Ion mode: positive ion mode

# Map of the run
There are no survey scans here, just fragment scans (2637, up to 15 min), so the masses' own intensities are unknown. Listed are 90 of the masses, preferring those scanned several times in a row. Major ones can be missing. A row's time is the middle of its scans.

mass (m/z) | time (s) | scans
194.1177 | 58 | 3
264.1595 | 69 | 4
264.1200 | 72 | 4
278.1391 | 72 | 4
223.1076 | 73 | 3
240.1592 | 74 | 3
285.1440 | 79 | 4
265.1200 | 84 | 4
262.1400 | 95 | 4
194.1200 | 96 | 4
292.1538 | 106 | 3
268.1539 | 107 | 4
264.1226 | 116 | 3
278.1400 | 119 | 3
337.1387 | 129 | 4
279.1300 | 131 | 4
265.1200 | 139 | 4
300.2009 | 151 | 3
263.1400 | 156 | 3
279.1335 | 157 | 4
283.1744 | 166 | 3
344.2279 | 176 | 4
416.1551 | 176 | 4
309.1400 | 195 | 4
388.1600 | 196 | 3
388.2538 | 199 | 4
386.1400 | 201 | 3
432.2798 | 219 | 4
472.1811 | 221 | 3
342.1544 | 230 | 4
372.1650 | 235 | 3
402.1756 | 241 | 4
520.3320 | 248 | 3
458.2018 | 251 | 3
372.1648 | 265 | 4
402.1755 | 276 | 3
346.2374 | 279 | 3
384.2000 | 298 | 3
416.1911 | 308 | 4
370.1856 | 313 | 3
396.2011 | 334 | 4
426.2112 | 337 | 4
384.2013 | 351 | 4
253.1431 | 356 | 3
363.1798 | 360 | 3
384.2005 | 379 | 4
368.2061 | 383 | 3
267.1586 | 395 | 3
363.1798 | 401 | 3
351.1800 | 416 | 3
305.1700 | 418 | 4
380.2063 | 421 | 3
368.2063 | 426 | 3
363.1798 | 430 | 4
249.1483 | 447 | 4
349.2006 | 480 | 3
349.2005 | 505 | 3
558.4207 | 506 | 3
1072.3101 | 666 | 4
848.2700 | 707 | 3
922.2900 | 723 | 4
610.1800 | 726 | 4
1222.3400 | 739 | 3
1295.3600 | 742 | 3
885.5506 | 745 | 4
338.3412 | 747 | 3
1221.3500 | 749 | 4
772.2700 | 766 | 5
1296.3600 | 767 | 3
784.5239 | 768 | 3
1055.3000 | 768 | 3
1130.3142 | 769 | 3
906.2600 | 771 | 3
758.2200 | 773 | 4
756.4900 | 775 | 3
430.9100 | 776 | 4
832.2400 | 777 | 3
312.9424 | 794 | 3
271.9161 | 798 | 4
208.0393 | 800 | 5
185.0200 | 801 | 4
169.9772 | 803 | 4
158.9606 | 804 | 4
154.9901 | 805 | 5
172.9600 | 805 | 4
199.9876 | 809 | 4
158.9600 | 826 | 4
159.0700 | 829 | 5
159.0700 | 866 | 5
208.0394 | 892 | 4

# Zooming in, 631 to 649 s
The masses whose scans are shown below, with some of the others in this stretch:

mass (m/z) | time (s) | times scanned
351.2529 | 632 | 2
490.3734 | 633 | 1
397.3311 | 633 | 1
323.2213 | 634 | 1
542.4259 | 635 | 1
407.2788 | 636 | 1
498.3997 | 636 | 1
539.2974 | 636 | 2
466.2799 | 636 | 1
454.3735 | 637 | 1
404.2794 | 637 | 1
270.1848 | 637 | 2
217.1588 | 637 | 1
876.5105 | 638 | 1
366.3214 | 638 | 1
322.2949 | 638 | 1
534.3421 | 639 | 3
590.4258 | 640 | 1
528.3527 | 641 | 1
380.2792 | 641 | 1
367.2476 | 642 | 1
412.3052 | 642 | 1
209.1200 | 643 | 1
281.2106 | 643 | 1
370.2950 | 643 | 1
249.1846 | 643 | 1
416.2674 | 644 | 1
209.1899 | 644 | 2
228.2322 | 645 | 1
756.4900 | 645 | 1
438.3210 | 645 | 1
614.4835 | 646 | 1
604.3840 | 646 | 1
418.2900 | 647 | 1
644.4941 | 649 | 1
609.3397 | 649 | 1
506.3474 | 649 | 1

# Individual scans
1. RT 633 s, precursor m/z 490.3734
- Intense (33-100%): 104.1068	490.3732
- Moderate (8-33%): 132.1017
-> Likely LDGCC 16:0, CCCCCCCCCCCCCCCC(=O)OCC(O)COC(OCC[N+](C)(C)C)C(=O)[O-] or a close isomer (C26H51NO7, [M+H]+).
Annotated peaks: 104.1068 C5H14NO+; 132.1017 C6H14NO2+; 490.3732 C26H52NO7+ precursor

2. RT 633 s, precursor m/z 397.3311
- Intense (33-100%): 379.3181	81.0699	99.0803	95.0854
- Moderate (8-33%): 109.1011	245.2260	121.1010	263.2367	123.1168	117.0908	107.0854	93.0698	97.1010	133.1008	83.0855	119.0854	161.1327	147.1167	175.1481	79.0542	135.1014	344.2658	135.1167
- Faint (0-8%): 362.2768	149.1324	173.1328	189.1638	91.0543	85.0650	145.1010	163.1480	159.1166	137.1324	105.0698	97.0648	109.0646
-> Composition C24H45O4+; not identified further. Likely class: Fatty Acyls.
Annotated peaks: 79.0542 C6H7+; 81.0699 C6H9+; 83.0855 C6H11+; 85.0650 C5H9O+; 91.0543 C7H7+; 93.0698 C7H9+; 95.0854 C7H11+; 97.0648 C6H9O+; 97.1010 C7H13+; 99.0803 C6H11O+; 105.0698 C8H9+; 107.0854 C8H11+; 109.0646 C7H9O+; 109.1011 C8H13+; 117.0908 C6H13O2+; 119.0854 C9H11+; 121.1010 C9H13+; 123.1168 C9H15+; 135.1014 C6H15O3+; 135.1167 C10H15+; 137.1324 C10H17+; 147.1167 C11H15+; 149.1324 C11H17+; 159.1166 C12H15+; 161.1327 C12H17+; 163.1480 C12H19+; 173.1328 C13H17+; 175.1481 C13H19+; 189.1638 C14H21+; 263.2367 C18H31O+

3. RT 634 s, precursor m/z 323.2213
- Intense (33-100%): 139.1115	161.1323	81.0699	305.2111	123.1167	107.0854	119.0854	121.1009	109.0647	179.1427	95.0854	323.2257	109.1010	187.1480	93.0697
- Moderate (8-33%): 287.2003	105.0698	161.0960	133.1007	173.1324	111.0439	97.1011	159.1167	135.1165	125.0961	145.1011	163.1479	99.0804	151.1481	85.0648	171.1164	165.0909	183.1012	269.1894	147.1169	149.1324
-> Composition C19H31O4+; not identified further.
Annotated peaks: 81.0699 C6H9+; 85.0648 C5H9O+; 93.0697 C7H9+; 95.0854 C7H11+; 97.1011 C7H13+; 99.0804 C6H11O+; 105.0698 C8H9+; 107.0854 C8H11+; 109.0647 C7H9O+; 109.1010 C8H13+; 111.0439 C6H7O2+; 119.0854 C9H11+; 121.1009 C9H13+; 123.1167 C9H15+; 125.0961 C8H13O+; 135.1165 C10H15+; 139.1115 C9H15O+; 147.1169 C11H15+; 149.1324 C11H17+; 151.1481 C11H19+; 159.1167 C12H15+; 161.0960 C11H13O+; 161.1323 C12H17+; 163.1479 C12H19+; 165.0909 C10H13O2+; 171.1164 C13H15+; 173.1324 C13H17+; 179.1427 C12H19O+; 183.1012 C10H15O3+; 187.1480 C14H19+; 269.1894 C19H25O+ loss of 3 H2O; 287.2003 C19H27O2+ loss of 2 H2O; 305.2111 C19H29O3+ loss of H2O

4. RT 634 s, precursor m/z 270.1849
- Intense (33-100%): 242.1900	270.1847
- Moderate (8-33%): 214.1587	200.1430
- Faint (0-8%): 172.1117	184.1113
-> Ion C18H24NO+, likely [M+H]+ of C18H23NO; structure open.
Annotated peaks: 172.1117 C12H14N+ loss of C6H10O; 184.1113 C13H14N+ loss of C5H10O; 200.1430 C14H18N+ loss of C4H6O; 214.1587 C15H20N+ loss of C3H4O; 242.1900 C17H24N+ loss of CO; 270.1847 C18H24NO+ precursor

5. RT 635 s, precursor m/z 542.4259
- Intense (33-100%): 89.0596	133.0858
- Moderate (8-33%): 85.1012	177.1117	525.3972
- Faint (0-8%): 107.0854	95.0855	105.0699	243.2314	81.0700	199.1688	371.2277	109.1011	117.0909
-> Tentatively CCCCCCCCCCCOCCOCCOCCOCCOCCOCCOCCOCCO or a related isomer (C27H56O9, [M+NH4]+).
Annotated peaks: 81.0700 C6H9+; 85.1012 C6H13+; 89.0596 C4H9O2+; 95.0855 C7H11+; 105.0699 C8H9+; 107.0854 C8H11+; 109.1011 C8H13+; 117.0909 C6H13O2+; 177.1117 C8H17O4+; 199.1688 C12H23O2+; 243.2314 C15H31O2+; 371.2277 C16H35O9+; 525.3972 C27H57O9+ loss of NH3

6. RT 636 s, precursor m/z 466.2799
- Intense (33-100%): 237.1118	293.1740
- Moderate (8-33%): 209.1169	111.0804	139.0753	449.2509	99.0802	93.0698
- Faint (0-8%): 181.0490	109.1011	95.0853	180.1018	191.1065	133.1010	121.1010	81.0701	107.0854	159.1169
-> Ion C25H40NO7+, likely [M+NH4]+ of C25H36O7; structure open.
Annotated peaks: 81.0701 C6H9+; 93.0698 C7H9+; 95.0853 C7H11+; 99.0802 C6H11O+; 107.0854 C8H11+; 109.1011 C8H13+; 111.0804 C7H11O+; 121.1010 C9H13+; 139.0753 C8H11O2+; 159.1169 C12H15+; 180.1018 C10H14NO2+; 181.0490 C9H9O4+; 191.1065 C12H15O2+; 209.1169 C12H17O3+; 237.1118 C13H17O4+; 293.1740 C17H25O4+

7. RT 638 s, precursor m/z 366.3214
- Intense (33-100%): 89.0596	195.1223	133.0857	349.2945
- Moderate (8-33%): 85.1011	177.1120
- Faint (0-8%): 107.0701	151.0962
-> Ion C19H44NO5+, likely [M+NH4]+ of C19H40O5; structure open. Likely class: Organooxygen compounds.
Annotated peaks: 85.1011 C6H13+; 107.0701 C4H11O3+; 151.0962 C6H15O4+; 195.1223 C8H19O5+; 349.2945 C19H41O5+ loss of NH3
Ranked candidates for C19H40O5 [M+NH4]+: 2-[2-[2-(2-undecoxyethoxy)ethoxy]ethoxy]ethanol, CCCCCCCCCCCOCCOCCOCCOCCO: 0.49; none of these: 0.51

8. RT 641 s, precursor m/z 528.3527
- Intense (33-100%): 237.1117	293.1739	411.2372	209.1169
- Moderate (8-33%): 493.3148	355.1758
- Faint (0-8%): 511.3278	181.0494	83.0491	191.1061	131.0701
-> Composition C28H50NO8+; not identified further.
Annotated peaks: 83.0491 C5H7O+; 131.0701 C6H11O3+; 181.0494 C9H9O4+; 191.1061 C12H15O2+; 209.1169 C12H17O3+; 237.1117 C13H17O4+; 293.1739 C17H25O4+; 355.1758 C18H27O7+; 411.2372 C22H35O7+; 493.3148 C28H45O7+ loss of H2O + NH3

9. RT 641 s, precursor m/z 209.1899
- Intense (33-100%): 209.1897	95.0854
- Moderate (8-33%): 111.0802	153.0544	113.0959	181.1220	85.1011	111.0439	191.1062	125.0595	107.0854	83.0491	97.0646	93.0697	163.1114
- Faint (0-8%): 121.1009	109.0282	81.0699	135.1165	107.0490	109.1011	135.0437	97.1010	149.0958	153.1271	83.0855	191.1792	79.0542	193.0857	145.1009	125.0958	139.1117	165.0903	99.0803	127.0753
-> Composition C14H25O+; not identified further.
Annotated peaks: 79.0542 C6H7+; 81.0699 C6H9+; 83.0491 C5H7O+; 83.0855 C6H11+; 85.1011 C6H13+; 93.0697 C7H9+; 95.0854 C7H11+; 97.0646 C6H9O+; 97.1010 C7H13+; 99.0803 C6H11O+; 107.0854 C8H11+; 109.1011 C8H13+; 111.0802 C7H11O+ loss of C7H14; 113.0959 C7H13O+ loss of C7H12; 121.1009 C9H13+ loss of C5H12O; 125.0958 C8H13O+ loss of C6H12; 135.1165 C10H15+ loss of C4H10O; 139.1117 C9H15O+ loss of C5H10; 153.1271 C10H17O+ loss of C4H8; 191.1792 C14H23+ loss of H2O; 209.1897 C14H25O+ precursor

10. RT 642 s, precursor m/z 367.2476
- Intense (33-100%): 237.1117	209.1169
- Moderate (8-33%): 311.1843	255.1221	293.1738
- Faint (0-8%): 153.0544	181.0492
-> Ion formula probably C21H35O5+.
Annotated peaks: 153.0544 C8H9O3+; 181.0492 C9H9O4+; 209.1169 C12H17O3+; 237.1117 C13H17O4+; 255.1221 C13H19O5+; 293.1738 C17H25O4+ loss of C4H10O; 311.1843 C17H27O5+ loss of C4H8

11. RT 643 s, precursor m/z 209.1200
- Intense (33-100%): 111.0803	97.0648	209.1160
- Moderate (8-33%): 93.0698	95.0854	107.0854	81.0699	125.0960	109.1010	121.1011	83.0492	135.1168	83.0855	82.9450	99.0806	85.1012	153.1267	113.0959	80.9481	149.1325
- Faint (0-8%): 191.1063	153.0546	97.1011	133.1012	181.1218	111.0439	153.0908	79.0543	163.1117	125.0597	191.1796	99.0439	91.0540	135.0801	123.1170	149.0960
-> Composition C12H17O3+; not identified further.
Annotated peaks: 79.0543 C6H7+; 81.0699 C6H9+; 83.0492 C5H7O+; 83.0855 C6H11+; 85.1012 C6H13+; 91.0540 C7H7+; 93.0698 C7H9+; 95.0854 C7H11+; 97.0648 C6H9O+; 97.1011 C7H13+; 99.0439 C5H7O2+; 99.0806 C6H11O+; 107.0854 C8H11+; 109.1010 C8H13+; 111.0439 C6H7O2+ loss of C6H10O; 111.0803 C7H11O+ loss of C5H6O2; 113.0959 C7H13O+ loss of C5H4O2; 121.1011 C9H13+ loss of C3H4O3; 123.1170 C9H15+ loss of C3H2O3; 125.0597 C7H9O2+ loss of C5H8O; 125.0960 C8H13O+ loss of C4H4O2; 135.0801 C9H11O+ loss of C3H6O2; 135.1168 C10H15+ loss of C2H2O3; 149.0960 C10H13O+ loss of C2H4O2; 153.0546 C8H9O3+ loss of C4H8; 153.0908 C9H13O2+ loss of C3H4O; 153.1267 C10H17O+ loss of C2O2; 163.1117 C11H15O+ loss of CH2O2; 181.1218 C11H17O2+ loss of CO; 191.1063 C12H15O2+ loss of H2O; 209.1160 C12H17O3+ precursor

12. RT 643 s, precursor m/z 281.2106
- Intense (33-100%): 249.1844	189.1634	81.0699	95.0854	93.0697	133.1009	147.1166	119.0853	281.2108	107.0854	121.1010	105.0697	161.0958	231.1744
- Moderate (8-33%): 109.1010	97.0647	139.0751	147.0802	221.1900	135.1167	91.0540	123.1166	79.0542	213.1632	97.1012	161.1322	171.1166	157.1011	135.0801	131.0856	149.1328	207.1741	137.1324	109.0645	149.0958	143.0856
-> Composition C17H29O3+; not identified further.
Annotated peaks: 79.0542 C6H7+; 81.0699 C6H9+; 91.0540 C7H7+; 93.0697 C7H9+; 95.0854 C7H11+; 97.0647 C6H9O+; 97.1012 C7H13+; 105.0697 C8H9+; 107.0854 C8H11+; 109.0645 C7H9O+; 109.1010 C8H13+; 119.0853 C9H11+; 121.1010 C9H13+; 123.1166 C9H15+; 131.0856 C10H11+; 135.0801 C9H11O+; 135.1167 C10H15+; 137.1324 C10H17+; 139.0751 C8H11O2+; 143.0856 C11H11+; 147.0802 C10H11O+; 147.1166 C11H15+; 149.0958 C10H13O+; 149.1328 C11H17+; 161.1322 C12H17+; 189.1634 C14H21+ loss of C3H8O3; 207.1741 C14H23O+ loss of C3H6O2; 213.1632 C16H21+; 221.1900 C15H25O+ loss of C2H4O2; 231.1744 C16H23O+; 249.1844 C16H25O2+ loss of CH4O; 281.2108 C17H29O3+ precursor

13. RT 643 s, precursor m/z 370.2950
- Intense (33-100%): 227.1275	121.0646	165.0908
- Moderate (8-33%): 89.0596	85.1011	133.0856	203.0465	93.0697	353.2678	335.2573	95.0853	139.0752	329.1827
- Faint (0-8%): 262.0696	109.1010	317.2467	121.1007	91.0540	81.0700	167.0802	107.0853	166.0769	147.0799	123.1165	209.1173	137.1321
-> Ion C21H40NO4+, likely [M+NH4]+ of C21H36O4; structure open. Likely class: Phenol ethers.
Annotated peaks: 81.0700 C6H9+; 85.1011 C6H13+; 91.0540 C7H7+; 93.0697 C7H9+; 95.0853 C7H11+; 107.0853 C8H11+; 109.1010 C8H13+; 121.0646 C8H9O+; 121.1007 C9H13+; 123.1165 C9H15+; 137.1321 C10H17+; 139.0752 C8H11O2+; 147.0799 C10H11O+; 165.0908 C10H13O2+; 227.1275 C12H19O4+; 317.2467 C21H33O2+ loss of 2 H2O + NH3; 335.2573 C21H35O3+ loss of H2O + NH3; 353.2678 C21H37O4+ loss of NH3
Ranked candidates for C21H36O4 [M+NH4]+: CCCCCCC(C)(C)c1ccc(OCCOCCOCCO)cc1: 0.29; none of these: 0.71

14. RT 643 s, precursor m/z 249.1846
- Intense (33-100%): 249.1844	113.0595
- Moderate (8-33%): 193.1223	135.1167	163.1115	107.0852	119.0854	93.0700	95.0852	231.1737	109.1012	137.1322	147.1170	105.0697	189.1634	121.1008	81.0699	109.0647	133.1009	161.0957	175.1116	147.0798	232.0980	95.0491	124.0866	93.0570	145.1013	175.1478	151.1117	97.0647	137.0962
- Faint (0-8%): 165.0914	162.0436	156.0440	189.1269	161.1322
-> Composition C16H25O2+; not identified further.
Annotated peaks: 81.0699 C6H9+; 93.0700 C7H9+; 95.0491 C6H7O+; 95.0852 C7H11+; 97.0647 C6H9O+; 105.0697 C8H9+; 107.0852 C8H11+; 109.0647 C7H9O+; 109.1012 C8H13+; 113.0595 C6H9O2+; 119.0854 C9H11+; 121.1008 C9H13+; 135.1167 C10H15+; 137.0962 C9H13O+; 137.1322 C10H17+; 147.0798 C10H11O+; 147.1170 C11H15+; 151.1117 C10H15O+ loss of C6H10O; 161.0957 C11H13O+ loss of C5H12O; 161.1322 C12H17+ loss of C4H8O2; 163.1115 C11H15O+ loss of C5H10O; 165.0914 C10H13O2+ loss of C6H12; 175.1116 C12H15O+ loss of C4H10O; 175.1478 C13H19+ loss of C3H6O2; 189.1269 C13H17O+ loss of C3H8O; 189.1634 C14H21+ loss of C2H4O2; 193.1223 C12H17O2+ loss of C4H8; 231.1737 C16H23O+ loss of H2O; 249.1844 C16H25O2+ precursor

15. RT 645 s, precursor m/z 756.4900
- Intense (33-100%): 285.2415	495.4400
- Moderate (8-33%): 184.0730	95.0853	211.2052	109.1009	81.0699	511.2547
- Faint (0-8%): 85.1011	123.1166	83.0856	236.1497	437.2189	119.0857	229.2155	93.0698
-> SQDG 14:0_14:0, C37H70O12S, [M+NH4]+; sulfoquinovosyldiacylglycerol by its class-specific fragments. The spectrum gives chain length, not branching or attachment site.
Annotated peaks: 81.0699 C6H9+; 83.0856 C6H11+; 85.1011 C6H13+; 93.0698 C7H9+; 95.0853 C7H11+; 109.1009 C8H13+; 119.0857 C9H11+; 123.1166 C9H15+; 211.2052 C14H27O+; 229.2155 C14H29O2+; 236.1497 C10H22NO5+; 285.2415 C17H33O3+; 437.2189 C20H37O8S+; 495.4400 C31H59O4+; 511.2547 C23H43O10S+

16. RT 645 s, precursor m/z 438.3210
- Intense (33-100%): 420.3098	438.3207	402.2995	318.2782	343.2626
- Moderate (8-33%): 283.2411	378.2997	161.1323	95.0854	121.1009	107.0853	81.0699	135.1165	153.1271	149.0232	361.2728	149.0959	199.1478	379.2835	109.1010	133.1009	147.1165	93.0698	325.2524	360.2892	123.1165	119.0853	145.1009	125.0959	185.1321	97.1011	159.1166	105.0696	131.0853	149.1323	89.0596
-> Composition C25H44NO5+; not identified further.
Annotated peaks: 81.0699 C6H9+; 93.0698 C7H9+; 95.0854 C7H11+; 97.1011 C7H13+; 105.0696 C8H9+; 107.0853 C8H11+; 109.1010 C8H13+; 119.0853 C9H11+; 121.1009 C9H13+; 123.1165 C9H15+; 125.0959 C8H13O+; 131.0853 C10H11+; 135.1165 C10H15+; 147.1165 C11H15+; 149.0232 C8H5O3+; 149.0959 C10H13O+; 149.1323 C11H17+; 153.1271 C10H17O+; 159.1166 C12H15+; 161.1323 C12H17+; 185.1321 C14H17+; 199.1478 C15H19+; 318.2782 C21H36NO+; 325.2524 C23H33O+; 343.2626 C23H35O2+; 360.2892 C23H38NO2+ loss of C2H6O3; 361.2728 C23H37O3+ loss of C2H7NO2; 378.2997 C23H40NO3+ loss of C2H4O2; 379.2835 C23H39O4+ loss of C2H5NO; 402.2995 C25H40NO3+ loss of 2 H2O; 420.3098 C25H42NO4+ loss of H2O; 438.3207 C25H44NO5+ precursor

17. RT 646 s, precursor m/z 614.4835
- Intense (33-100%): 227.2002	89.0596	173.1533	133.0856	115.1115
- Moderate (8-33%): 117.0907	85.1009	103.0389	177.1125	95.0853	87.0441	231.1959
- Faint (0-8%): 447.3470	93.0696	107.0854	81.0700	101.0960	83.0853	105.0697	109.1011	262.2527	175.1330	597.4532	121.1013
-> Ion C31H68NO10+, likely [M+NH4]+ of C31H64O10; structure open.
Annotated peaks: 81.0700 C6H9+; 83.0853 C6H11+; 85.1009 C6H13+; 87.0441 C4H7O2+; 89.0596 C4H9O2+; 93.0696 C7H9+; 95.0853 C7H11+; 101.0960 C6H13O+; 103.0389 C4H7O3+; 105.0697 C8H9+; 107.0854 C8H11+; 109.1011 C8H13+; 115.1115 C7H15O+; 117.0907 C6H13O2+; 121.1013 C9H13+; 173.1533 C10H21O2+; 175.1330 C9H19O3+; 177.1125 C8H17O4+; 227.2002 C14H27O2+; 231.1959 C13H27O3+; 262.2527 C18H32N+
Ranked candidates for C31H64O10 [M+NH4]+: CCCCOCC(C)OCC(C)OCC(C)OCC(C)OCC(C)OCC(C)OCC(C)OCC(C)OCC(C)O: 0.43; CCCCOC(C)COC(C)COC(C)COC(C)COC(C)COC(C)COC(C)COC(C)COC(C)CO: 0.14; none of these: 0.43

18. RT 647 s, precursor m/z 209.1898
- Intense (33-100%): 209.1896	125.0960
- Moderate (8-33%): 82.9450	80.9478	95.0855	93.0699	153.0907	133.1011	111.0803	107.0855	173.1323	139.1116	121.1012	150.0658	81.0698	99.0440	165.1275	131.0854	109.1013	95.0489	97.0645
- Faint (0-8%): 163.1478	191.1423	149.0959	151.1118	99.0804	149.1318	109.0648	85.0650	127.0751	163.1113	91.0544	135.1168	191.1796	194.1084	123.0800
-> Composition C14H25O+; not identified further.
Annotated peaks: 81.0698 C6H9+; 85.0650 C5H9O+; 91.0544 C7H7+; 93.0699 C7H9+; 95.0489 C6H7O+; 95.0855 C7H11+; 97.0645 C6H9O+; 99.0804 C6H11O+; 107.0855 C8H11+; 109.0648 C7H9O+; 109.1013 C8H13+; 111.0803 C7H11O+ loss of C7H14; 121.1012 C9H13+ loss of C5H12O; 123.0800 C8H11O+ loss of C6H14; 125.0960 C8H13O+ loss of C6H12; 135.1168 C10H15+ loss of C4H10O; 139.1116 C9H15O+ loss of C5H10; 149.1318 C11H17+ loss of C3H8O; 151.1118 C10H15O+ loss of C4H10; 163.1478 C12H19+ loss of C2H6O; 165.1275 C11H17O+ loss of C3H8; 191.1796 C14H23+ loss of H2O; 209.1896 C14H25O+ precursor

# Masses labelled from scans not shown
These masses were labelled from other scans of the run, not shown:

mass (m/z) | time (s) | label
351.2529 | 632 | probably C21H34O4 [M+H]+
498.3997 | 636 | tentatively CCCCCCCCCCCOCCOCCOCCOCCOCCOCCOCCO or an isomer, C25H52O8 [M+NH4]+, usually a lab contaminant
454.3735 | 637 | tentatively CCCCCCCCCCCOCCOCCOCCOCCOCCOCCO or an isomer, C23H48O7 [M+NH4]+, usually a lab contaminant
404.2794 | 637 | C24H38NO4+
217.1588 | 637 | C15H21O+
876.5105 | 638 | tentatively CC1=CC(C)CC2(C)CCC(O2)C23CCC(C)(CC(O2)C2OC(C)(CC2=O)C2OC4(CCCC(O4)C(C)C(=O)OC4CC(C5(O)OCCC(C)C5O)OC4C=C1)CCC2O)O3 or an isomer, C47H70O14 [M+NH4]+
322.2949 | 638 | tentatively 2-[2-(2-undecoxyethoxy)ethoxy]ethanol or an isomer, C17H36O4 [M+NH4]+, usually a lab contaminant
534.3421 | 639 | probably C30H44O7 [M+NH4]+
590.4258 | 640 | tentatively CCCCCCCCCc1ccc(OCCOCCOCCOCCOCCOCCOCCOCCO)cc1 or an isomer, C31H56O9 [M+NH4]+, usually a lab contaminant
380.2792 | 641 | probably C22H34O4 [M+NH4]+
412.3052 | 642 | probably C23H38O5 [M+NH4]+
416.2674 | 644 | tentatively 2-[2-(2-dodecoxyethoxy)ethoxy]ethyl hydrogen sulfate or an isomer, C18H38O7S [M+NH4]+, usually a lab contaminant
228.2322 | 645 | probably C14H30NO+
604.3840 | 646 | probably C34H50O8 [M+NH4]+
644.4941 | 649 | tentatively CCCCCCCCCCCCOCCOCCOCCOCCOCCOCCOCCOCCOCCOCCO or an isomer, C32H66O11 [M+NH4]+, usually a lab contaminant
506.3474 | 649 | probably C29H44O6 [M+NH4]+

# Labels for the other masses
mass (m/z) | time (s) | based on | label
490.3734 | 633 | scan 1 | likely LDGCC 16:0 or an isomer, C26H51NO7 [M+H]+
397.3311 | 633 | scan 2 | C24H45O4+
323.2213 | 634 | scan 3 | C19H31O4+
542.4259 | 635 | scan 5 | tentatively CCCCCCCCCCCOCCOCCOCCOCCOCCOCCOCCOCCO or an isomer, C27H56O9 [M+NH4]+, usually a lab contaminant
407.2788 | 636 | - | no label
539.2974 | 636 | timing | probably [M+Na]+ of the molecule that gives 534.3421 (C30H44O7)
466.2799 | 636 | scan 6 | probably C25H36O7 [M+NH4]+
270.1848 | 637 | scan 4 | probably C18H23NO [M+H]+
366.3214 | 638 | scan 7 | probably C19H40O5 [M+NH4]+, in a PEG-type series, so probably a contaminant
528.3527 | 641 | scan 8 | C28H50NO8+
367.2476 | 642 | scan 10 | tentatively C21H35O5+
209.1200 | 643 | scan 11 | C12H17O3+
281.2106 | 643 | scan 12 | C17H29O3+
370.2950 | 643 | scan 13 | probably C21H36O4 [M+NH4]+
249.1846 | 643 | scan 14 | C16H25O2+
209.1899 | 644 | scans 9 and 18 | C14H25O+
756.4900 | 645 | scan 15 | SQDG 14:0_14:0, C37H70O12S [M+NH4]+
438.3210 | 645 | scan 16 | C25H44NO5+
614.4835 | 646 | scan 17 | probably C31H64O10 [M+NH4]+, in a PEG-type series, so probably a contaminant
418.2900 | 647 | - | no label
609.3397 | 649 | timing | probably [M+Na]+ of the molecule that gives 604.3840 (C34H50O8)

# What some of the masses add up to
- At 639 s, 2 masses probably come from one molecule, C30H44O7: 534.3421 [M+NH4]+ and 539.2974 [M+Na]+.
- At 646 s, 2 masses probably come from one molecule, C34H50O8: 604.3840 [M+NH4]+ and 609.3397 [M+Na]+.